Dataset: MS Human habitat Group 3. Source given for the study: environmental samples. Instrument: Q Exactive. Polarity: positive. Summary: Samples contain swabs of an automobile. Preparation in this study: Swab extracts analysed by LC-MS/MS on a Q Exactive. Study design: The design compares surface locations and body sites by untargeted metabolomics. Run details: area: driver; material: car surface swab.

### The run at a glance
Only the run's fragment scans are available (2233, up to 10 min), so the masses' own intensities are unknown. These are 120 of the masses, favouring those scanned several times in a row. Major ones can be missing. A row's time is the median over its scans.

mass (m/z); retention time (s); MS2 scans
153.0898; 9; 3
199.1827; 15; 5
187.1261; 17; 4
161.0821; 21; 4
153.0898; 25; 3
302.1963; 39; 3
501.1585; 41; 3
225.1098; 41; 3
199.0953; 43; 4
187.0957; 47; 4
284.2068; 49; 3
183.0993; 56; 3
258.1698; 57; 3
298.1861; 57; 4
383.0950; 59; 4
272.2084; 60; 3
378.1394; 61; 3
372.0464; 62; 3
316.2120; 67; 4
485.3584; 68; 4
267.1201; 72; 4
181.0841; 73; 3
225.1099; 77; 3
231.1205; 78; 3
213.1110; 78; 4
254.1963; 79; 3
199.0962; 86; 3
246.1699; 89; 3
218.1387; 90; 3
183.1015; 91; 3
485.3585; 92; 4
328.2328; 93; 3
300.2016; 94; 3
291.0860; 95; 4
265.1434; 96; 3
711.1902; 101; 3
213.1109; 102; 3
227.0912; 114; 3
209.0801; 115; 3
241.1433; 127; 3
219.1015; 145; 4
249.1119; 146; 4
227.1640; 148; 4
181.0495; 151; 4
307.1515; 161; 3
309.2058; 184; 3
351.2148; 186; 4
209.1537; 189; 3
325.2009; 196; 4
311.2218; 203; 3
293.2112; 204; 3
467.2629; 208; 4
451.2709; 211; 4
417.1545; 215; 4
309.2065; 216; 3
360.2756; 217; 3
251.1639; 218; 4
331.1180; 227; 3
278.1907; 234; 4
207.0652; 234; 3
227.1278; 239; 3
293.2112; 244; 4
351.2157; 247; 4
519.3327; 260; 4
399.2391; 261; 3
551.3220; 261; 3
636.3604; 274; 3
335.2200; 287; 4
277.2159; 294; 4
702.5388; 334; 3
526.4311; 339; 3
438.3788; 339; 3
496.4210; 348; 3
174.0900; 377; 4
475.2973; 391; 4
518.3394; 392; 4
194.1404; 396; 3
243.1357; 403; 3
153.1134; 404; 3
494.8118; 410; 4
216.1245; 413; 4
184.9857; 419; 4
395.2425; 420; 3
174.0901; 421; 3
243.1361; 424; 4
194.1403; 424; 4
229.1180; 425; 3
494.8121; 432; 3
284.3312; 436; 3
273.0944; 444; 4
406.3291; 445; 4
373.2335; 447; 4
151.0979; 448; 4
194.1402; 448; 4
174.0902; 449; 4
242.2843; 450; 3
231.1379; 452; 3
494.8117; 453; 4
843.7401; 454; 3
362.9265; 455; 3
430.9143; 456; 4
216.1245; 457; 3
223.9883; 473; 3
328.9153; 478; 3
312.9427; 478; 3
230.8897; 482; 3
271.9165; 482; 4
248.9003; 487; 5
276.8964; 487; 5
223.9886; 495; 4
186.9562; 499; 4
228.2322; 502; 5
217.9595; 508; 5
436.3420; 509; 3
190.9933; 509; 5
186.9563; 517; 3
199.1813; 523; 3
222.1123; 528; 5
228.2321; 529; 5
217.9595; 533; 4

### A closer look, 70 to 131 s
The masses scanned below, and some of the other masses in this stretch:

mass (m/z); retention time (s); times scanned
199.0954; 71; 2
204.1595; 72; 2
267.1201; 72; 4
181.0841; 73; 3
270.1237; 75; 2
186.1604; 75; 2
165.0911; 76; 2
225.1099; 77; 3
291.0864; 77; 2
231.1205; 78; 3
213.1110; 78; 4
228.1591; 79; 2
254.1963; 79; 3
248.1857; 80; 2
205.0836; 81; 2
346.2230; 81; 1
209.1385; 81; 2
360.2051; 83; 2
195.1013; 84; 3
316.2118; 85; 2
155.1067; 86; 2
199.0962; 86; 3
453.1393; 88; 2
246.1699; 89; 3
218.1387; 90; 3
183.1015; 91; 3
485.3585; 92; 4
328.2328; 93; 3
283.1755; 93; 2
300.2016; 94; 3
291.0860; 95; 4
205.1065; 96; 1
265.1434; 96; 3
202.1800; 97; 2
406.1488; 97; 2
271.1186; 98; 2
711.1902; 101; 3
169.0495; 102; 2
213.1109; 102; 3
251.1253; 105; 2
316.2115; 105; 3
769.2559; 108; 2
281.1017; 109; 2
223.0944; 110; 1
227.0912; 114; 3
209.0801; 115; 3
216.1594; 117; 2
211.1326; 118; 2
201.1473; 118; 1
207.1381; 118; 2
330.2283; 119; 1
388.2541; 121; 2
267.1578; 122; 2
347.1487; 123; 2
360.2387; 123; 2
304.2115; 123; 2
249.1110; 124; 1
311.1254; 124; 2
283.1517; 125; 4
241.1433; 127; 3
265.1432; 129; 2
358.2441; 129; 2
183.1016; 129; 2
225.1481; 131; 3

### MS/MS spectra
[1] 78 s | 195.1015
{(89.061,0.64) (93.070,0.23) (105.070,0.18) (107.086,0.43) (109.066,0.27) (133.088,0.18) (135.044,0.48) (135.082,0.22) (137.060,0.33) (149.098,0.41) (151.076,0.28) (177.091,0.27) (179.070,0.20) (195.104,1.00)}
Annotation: Neutral losses: H2O to 177.091. Low-mass fragments fit 107.086 C8H11+, 105.070 C8H9+, 93.070 C7H9+. No confident formula. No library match.

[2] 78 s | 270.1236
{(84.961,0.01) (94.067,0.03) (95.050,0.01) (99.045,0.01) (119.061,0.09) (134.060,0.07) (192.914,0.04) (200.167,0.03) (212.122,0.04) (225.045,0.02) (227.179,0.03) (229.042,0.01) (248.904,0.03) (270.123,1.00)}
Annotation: C15H16N3O2+; most likely C15H15N3O2 as [M+H]+. No structure assigned.

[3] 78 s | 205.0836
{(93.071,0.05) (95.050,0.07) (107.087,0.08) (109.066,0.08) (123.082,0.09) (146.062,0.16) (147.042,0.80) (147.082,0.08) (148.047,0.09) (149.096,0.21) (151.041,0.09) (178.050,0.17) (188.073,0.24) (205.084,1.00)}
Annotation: C10H14NaO3+; most likely C10H14O3 as [M+Na]+. No structure assigned. Another ion of the same compound would help confirm this.
Annotated peaks:
  m/z 147.042 C7H8NaO2+
  m/z 205.084 C10H14NaO3+ precursor

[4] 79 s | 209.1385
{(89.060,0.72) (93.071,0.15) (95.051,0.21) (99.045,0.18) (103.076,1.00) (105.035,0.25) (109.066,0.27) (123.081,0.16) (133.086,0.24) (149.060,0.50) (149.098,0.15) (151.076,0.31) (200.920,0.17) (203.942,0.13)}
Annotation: Composition C9H21O5+; not identified further. This scan alone may not settle the call. Much of the strong signal is not assigned to this ion.

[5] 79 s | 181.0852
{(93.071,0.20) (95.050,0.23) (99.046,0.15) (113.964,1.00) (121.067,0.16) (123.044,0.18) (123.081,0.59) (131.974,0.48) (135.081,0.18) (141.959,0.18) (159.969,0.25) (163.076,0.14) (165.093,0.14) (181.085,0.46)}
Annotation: Ion formula probably C10H13O3+. This scan alone may not settle the call. Much of the strong signal is not assigned to this ion.

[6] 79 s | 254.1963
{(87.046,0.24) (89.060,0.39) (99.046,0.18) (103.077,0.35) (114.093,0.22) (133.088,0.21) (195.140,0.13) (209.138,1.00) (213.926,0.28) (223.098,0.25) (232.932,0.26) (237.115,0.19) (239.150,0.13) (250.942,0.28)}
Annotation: Ion formula probably C11H28NO5+. This scan alone may not settle the call. Much of the strong signal is not assigned to this ion.

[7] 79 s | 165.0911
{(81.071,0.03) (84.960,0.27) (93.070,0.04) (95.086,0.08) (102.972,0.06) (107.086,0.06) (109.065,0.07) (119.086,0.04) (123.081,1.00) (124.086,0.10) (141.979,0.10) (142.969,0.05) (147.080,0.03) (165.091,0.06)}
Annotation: C10H13O2+; most likely C10H12O2 as [M+H]+. No structure assigned.
Annotated peaks:
  m/z 95.086 C7H11+
  m/z 107.086 C8H11+
  m/z 109.065 C7H9O+
  m/z 119.086 C9H11+
  m/z 165.091 C10H13O2+ precursor

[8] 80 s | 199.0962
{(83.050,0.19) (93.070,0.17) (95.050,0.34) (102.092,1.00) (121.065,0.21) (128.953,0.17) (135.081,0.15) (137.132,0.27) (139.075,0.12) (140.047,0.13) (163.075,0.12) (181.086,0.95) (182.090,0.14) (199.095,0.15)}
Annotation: C10H15O4+; most likely C10H14O4 as [M+H]+. No structure assigned.
Annotated peaks:
  m/z 83.050 C5H7O+
  m/z 93.070 C7H9+
  m/z 95.050 C6H7O+
  m/z 121.065 C8H9O+
  m/z 139.075 C8H11O2+
  m/z 140.047 C7H8O3+•
  m/z 163.075 C10H11O2+
  m/z 181.086 C10H13O3+
  m/z 199.095 C10H15O4+ precursor

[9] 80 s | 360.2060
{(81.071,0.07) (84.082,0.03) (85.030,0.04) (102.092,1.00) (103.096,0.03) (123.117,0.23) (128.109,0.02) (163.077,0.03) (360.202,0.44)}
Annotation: Low-mass fragments fit 123.117 C9H15+, 102.092 C5H12NO+. No confident formula. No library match.

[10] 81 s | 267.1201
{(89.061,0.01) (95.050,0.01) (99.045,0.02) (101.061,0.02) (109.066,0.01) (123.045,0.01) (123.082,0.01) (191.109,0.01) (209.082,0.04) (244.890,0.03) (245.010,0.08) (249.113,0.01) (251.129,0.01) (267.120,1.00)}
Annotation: Ion formula probably C12H20NaO5+. This scan alone may not settle the call.

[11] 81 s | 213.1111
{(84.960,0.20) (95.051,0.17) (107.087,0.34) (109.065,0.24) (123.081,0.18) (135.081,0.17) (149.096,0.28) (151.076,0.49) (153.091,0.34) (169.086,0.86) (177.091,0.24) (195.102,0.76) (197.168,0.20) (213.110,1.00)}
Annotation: Neutral losses: H2O to 195.102, 2 H2O to 177.091, C2H4O2 to 153.091, CH2O2 + H2O to 149.096. Low-mass fragments fit 149.096 C10H13O+, 109.065 C7H9O+. No confident formula. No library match.

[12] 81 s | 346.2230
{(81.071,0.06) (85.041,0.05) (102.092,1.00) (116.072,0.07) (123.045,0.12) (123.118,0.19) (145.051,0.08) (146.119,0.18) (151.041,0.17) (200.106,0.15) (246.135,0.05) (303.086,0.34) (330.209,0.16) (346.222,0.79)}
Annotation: Composition C17H32NO6+; not identified further. This scan alone may not settle the call.

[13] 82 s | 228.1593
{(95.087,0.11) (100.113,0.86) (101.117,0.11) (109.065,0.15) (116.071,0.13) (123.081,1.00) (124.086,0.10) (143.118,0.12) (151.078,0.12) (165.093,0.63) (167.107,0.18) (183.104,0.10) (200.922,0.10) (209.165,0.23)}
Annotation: Composition C12H22NO3+; not identified further. This scan alone may not settle the call.
Annotated peaks:
  m/z 109.065 C7H9O+
  m/z 167.107 C10H15O2+

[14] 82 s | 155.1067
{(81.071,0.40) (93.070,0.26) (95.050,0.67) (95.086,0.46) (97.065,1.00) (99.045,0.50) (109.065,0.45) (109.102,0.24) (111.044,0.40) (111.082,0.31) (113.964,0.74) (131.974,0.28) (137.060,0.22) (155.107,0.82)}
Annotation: C9H15O2+; most likely C9H14O2 as [M+H]+. No structure assigned.
Annotated peaks:
  m/z 81.071 C6H9+
  m/z 93.070 C7H9+
  m/z 95.050 C6H7O+
  m/z 95.086 C7H11+
  m/z 97.065 C6H9O+
  m/z 99.045 C5H7O2+
  m/z 109.065 C7H9O+
  m/z 109.102 C8H13+
  m/z 111.044 C6H7O2+
  m/z 155.107 C9H15O2+ precursor

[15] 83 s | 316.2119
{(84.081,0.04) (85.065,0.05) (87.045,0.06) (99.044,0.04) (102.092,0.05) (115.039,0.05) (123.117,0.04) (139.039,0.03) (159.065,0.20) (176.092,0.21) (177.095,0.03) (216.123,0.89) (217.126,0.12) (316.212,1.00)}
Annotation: [M+H]+ of C16H29NO5; best candidate, uncertain: COC(=O)CCC(=O)OCCN1C(C)(C)CC(O)CC1(C)C.
Possible structures for C16H29NO5 [M+H]+ (probability):
  COC(=O)CCC(=O)OCCN1C(C)(C)CC(O)CC1(C)C 0.65
  C=C(CC(=O)OC)OOCCN1C(C)(C)CC(O)CC1(C)C 0.06
  COC(=O)CCC(=O)OCCN1C(C)(C)CCC(O)C1(C)C 0.03
  none of these 0.26
Annotated peaks:
  m/z 84.081 C5H10N+
  m/z 85.065 C5H9O+
  m/z 87.045 C4H7O2+
  m/z 99.044 C5H7O2+
  m/z 102.092 C5H12NO+
  m/z 115.039 C5H7O3+
  m/z 123.117 C9H15+
  m/z 159.065 C7H11O4+
  m/z 176.092 C7H14NO4+
  m/z 216.123 C10H18NO4+
  m/z 316.212 C16H30NO5+ precursor

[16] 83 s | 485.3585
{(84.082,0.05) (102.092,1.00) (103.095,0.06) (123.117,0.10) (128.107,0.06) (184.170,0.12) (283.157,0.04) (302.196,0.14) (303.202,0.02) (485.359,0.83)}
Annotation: [M+H]+ of C26H48N2O6, probably CC1(C)CC(OC(=O)CCC(=O)OC2CC(C)(C)N(CCO)C(C)(C)C2)CC(C)(C)N1CCO.
Possible structures for C26H48N2O6 [M+H]+ (probability):
  CC1(C)CC(OC(=O)CCC(=O)OC2CC(C)(C)N(CCO)C(C)(C)C2)CC(C)(C)N1CCO 0.72
  CCON1C(C)(C)CC(OC(=O)CCC(=O)OC2CC(C)(C)N(OCC)C(C)(C)C2)CC1(C)C 0.04
  none of these 0.24
Annotated peaks:
  m/z 102.092 C5H12NO+
  m/z 123.117 C9H15+
  m/z 128.107 C7H14NO+
  m/z 184.170 C11H22NO+
  m/z 302.196 C15H28NO5+
  m/z 485.359 C26H49N2O6+ precursor

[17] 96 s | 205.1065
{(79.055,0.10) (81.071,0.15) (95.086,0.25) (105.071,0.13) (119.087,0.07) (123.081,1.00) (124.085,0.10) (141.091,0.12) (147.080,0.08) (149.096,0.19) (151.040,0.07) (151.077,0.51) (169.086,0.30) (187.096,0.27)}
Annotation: C9H17O5+; most likely C9H16O5 as [M+H]+. No structure assigned. This scan alone may not settle the call.
Possible structures for C9H16O5 [M+H]+ (probability):
  4-hydroxynonanedioic acid, O=C(O)CCCCC(O)CCC(=O)O 0.13
  3-hydroxynonanedioic acid, O=C(O)CCCCCC(O)CC(=O)O (in silico) 0.07
  2-hydroxynonanedioic acid, O=C(O)CCCCCCC(O)C(=O)O 0.06
  none of these 0.74
Annotated peaks:
  m/z 79.055 C6H7+
  m/z 95.086 C7H11+
  m/z 141.091 C8H13O2+
  m/z 169.086 C9H13O3+
  m/z 187.096 C9H15O4+

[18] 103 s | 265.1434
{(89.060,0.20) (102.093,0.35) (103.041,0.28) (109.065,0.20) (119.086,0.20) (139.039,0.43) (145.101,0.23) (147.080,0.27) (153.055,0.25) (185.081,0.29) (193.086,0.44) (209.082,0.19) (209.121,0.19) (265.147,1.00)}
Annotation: Neutral losses: C4H8 to 209.082, C6H10O4 to 119.086. Low-mass fragments fit 153.055 C8H9O3+, 145.101 C11H13+, 139.039 C7H7O3+, 119.086 C9H11+, 109.065 C7H9O+, 89.060 C4H9O2+. No confident formula. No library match.

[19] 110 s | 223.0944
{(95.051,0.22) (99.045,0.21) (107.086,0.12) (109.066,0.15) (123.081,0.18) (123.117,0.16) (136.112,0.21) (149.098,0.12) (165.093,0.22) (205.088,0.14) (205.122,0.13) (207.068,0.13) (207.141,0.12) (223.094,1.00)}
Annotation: Ion formula probably C10H16NaO4+. This scan alone may not settle the call.

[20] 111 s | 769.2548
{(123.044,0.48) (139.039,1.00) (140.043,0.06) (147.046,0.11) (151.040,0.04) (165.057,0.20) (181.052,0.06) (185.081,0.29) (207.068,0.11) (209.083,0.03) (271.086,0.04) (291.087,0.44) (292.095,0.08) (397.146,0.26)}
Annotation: Low-mass fragments fit 139.039 C7H7O3+, 123.044 C7H7O2+. No confident formula. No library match.

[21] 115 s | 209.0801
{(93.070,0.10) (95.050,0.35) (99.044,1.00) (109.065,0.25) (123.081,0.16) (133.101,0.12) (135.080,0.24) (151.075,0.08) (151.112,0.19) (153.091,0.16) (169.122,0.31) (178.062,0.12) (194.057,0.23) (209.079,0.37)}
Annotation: C11H13O4+; most likely C11H12O4 as [M+H]+. No structure assigned.
Possible structures for C11H12O4 [M+H]+ (probability):
  4,6,7-trimethoxy-1-benzofuran, COc1cc(OC)c2ccoc2c1OC 0.21
  4,5,7-trimethoxy-2-benzofuran, COc1cc(OC)c2cocc2c1OC 0.04
  4,5,6-trimethoxy-1-benzofuran, COc1cc2occc2c(OC)c1OC 0.04
  none of these 0.71
Annotated peaks:
  m/z 93.070 C7H9+
  m/z 95.050 C6H7O+
  m/z 99.044 C5H7O2+
  m/z 109.065 C7H9O+
  m/z 151.075 C9H11O2+
  m/z 153.091 C9H13O2+
  m/z 178.062 C10H10O3+•
  m/z 194.057 C10H10O4+•
  m/z 209.079 C11H13O4+ precursor

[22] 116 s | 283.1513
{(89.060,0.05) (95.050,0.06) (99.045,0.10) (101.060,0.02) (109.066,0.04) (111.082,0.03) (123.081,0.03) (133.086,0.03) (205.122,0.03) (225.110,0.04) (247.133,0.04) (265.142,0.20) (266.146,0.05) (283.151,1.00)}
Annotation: C13H24NaO5+; most likely C13H24O5 as [M+Na]+. No structure assigned. This scan alone may not settle the call.
Annotated peaks:
  m/z 89.060 C4H9O2+
  m/z 95.050 C6H7O+
  m/z 99.045 C5H7O2+
  m/z 101.060 C5H9O2+
  m/z 133.086 C6H13O3+
  m/z 205.122 C13H17O2+
  m/z 225.110 C10H18NaO4+
  m/z 265.142 C13H22NaO4+
  m/z 283.151 C13H24NaO5+ precursor

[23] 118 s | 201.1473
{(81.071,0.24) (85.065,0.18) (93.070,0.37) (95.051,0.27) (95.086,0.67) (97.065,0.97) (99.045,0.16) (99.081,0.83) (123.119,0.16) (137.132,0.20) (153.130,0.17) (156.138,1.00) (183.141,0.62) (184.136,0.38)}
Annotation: Neutral losses: CH2O2 + H2O to 137.132. Low-mass fragments fit 156.138 C9H18NO+, 137.132 C10H17+, 99.081 C6H11O+, 99.045 C5H7O2+, 97.065 C6H9O+, 95.086 C7H11+, 85.065 C5H9O+. No confident formula. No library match.

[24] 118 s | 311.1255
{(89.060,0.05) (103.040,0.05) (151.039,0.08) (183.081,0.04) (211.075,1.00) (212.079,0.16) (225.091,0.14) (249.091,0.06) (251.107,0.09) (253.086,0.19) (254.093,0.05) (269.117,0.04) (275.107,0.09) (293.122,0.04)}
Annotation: Ranked ion formulas (unconfirmed): C17H20NaO4+ 0.12. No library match.

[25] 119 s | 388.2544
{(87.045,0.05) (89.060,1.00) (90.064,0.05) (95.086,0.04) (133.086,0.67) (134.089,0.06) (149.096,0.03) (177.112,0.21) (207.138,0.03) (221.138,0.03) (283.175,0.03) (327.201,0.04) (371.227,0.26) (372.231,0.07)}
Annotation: [M+NH4]+ of C16H34O9, probably Octaethylene glycol, OCCOCCOCCOCCOCCOCCOCCOCCO.
Possible structures for C16H34O9 [M+NH4]+ (probability):
  Octaethylene glycol, OCCOCCOCCOCCOCCOCCOCCOCCO 0.89
  none of these 0.11
Annotated peaks:
  m/z 87.045 C4H7O2+
  m/z 89.060 C4H9O2+
  m/z 133.086 C6H13O3+
  m/z 177.112 C8H17O4+
  m/z 371.227 C16H35O9+

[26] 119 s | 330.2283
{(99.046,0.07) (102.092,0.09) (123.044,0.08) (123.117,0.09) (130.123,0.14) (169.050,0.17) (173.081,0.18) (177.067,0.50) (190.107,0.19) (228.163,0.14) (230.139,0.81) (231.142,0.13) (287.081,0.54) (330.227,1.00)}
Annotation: Ion formula probably C17H32NO5+. This scan alone may not settle the call.
Possible structures for C17H31NO5 [M+H]+ (probability):
  CCOC(=O)CCC(=O)OCCN1C(C)(C)CC(O)CC1(C)C (in silico) 0.08
  CCOC(=O)CCC(=O)OC(C)N1C(C)(C)CC(O)CC1(C)C 0.05
  none of these 0.87
Annotated peaks:
  m/z 102.092 C5H12NO+
  m/z 123.044 C7H7O2+
  m/z 123.117 C9H15+
  m/z 130.123 C7H16NO+
  m/z 169.050 C8H9O4+
  m/z 173.081 C8H13O4+
  m/z 190.107 C8H16NO4+
  m/z 230.139 C11H20NO4+
  m/z 330.227 C17H32NO5+ precursor

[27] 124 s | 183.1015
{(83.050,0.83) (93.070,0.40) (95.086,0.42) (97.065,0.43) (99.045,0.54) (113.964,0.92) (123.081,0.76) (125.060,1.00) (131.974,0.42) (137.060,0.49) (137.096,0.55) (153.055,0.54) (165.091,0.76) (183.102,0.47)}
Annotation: C10H15O3+; most likely C10H14O3 as [M+H]+. No structure assigned.
Annotated peaks:
  m/z 83.050 C5H7O+
  m/z 93.070 C7H9+
  m/z 95.086 C7H11+
  m/z 97.065 C6H9O+
  m/z 99.045 C5H7O2+
  m/z 125.060 C7H9O2+
  m/z 137.060 C8H9O2+
  m/z 137.096 C9H13O+
  m/z 153.055 C8H9O3+
  m/z 165.091 C10H13O2+
  m/z 183.102 C10H15O3+ precursor

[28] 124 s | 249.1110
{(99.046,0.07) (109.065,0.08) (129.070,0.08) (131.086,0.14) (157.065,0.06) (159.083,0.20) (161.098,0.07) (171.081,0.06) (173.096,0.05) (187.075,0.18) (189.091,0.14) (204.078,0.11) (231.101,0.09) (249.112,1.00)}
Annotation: Composition C14H17O4+; not identified further.
Annotated peaks:
  m/z 109.065 C7H9O+
  m/z 129.070 C10H9+
  m/z 131.086 C10H11+
  m/z 157.065 C11H9O+
  m/z 171.081 C12H11O+
  m/z 173.096 C12H13O+
  m/z 187.075 C12H11O2+
  m/z 189.091 C12H13O2+
  m/z 204.078 C12H12O3+•
  m/z 231.101 C14H15O3+
  m/z 249.112 C14H17O4+ precursor

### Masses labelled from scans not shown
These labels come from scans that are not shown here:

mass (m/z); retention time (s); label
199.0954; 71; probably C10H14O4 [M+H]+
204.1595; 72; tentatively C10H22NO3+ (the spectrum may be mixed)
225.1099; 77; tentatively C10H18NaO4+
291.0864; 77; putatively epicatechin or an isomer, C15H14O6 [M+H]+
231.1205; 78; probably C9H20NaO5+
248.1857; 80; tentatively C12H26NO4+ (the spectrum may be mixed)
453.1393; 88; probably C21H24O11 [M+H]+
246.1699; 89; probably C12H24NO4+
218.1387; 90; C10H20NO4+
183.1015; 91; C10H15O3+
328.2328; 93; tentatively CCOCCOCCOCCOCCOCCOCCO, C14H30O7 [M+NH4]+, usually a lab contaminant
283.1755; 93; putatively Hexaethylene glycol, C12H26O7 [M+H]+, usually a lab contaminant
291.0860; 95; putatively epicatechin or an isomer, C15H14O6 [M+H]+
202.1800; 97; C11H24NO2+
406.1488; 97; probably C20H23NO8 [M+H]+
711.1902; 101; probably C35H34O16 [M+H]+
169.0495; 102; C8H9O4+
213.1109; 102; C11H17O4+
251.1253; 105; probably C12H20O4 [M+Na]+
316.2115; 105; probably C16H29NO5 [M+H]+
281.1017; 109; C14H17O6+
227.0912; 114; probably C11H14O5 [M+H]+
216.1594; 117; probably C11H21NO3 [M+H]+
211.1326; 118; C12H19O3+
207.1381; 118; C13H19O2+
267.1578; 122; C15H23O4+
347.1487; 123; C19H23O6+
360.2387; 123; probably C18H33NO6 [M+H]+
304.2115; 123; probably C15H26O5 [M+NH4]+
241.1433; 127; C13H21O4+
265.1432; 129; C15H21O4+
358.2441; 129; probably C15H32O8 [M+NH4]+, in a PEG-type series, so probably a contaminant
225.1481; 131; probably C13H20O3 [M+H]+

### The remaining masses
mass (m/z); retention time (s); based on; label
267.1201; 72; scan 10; tentatively C12H20NaO5+
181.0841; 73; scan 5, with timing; probably [M+H-H2O]+ of the molecule that gives 199.0954 (C10H14O4)
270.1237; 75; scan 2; probably C15H15N3O2 [M+H]+
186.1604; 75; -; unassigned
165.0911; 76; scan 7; probably C10H12O2 [M+H]+
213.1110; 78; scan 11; unassigned
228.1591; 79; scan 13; probably C12H22NO3+
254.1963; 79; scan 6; tentatively C11H28NO5+ (the spectrum may be mixed)
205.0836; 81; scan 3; probably C10H14O3 [M+Na]+
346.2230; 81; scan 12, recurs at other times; probably C17H32NO6+ (perhaps background, or a peak's tail)
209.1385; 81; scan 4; probably C9H21O5+ (the spectrum may be mixed)
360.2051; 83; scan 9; unassigned
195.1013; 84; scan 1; unassigned
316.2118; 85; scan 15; tentatively COC(=O)CCC(=O)OCCN1C(C)(C)CC(O)CC1(C)C, C16H29NO5 [M+H]+, usually a lab contaminant
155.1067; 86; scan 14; probably C9H14O2 [M+H]+
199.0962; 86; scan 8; probably C10H14O4 [M+H]+
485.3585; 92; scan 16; likely CC1(C)CC(OC(=O)CCC(=O)OC2CC(C)(C)N(CCO)C(C)(C)C2)CC(C)(C)N1CCO, C26H48N2O6 [M+H]+, usually a lab contaminant
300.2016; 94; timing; probably [M+NH4]+ of the molecule that gives 283.1755 (putatively Hexaethylene glycol), usually a lab contaminant
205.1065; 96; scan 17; probably C9H16O5 [M+H]+
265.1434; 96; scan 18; unassigned
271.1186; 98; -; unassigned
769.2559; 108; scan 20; unassigned
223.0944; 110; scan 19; tentatively C10H16NaO4+
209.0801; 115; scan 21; probably C11H12O4 [M+H]+
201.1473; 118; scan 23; unassigned
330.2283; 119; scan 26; tentatively C17H32NO5+
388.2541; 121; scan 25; likely Octaethylene glycol, C16H34O9 [M+NH4]+, usually a lab contaminant
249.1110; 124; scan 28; C14H17O4+
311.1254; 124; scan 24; unassigned
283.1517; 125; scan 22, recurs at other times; probably C13H24O5 [M+Na]+ (perhaps background, or a peak's tail)
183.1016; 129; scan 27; probably C10H14O3 [M+H]+

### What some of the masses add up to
- At 71 s, 2 masses probably come from one molecule, C10H14O4: 199.0954 [M+H]+ and 181.0841 [M+H-H2O]+.
- At 93 s, 2 masses probably come from one molecule, putatively Hexaethylene glycol (C12H26O7), usually a lab contaminant: 283.1755 [M+H]+ and 300.2016 [M+NH4]+.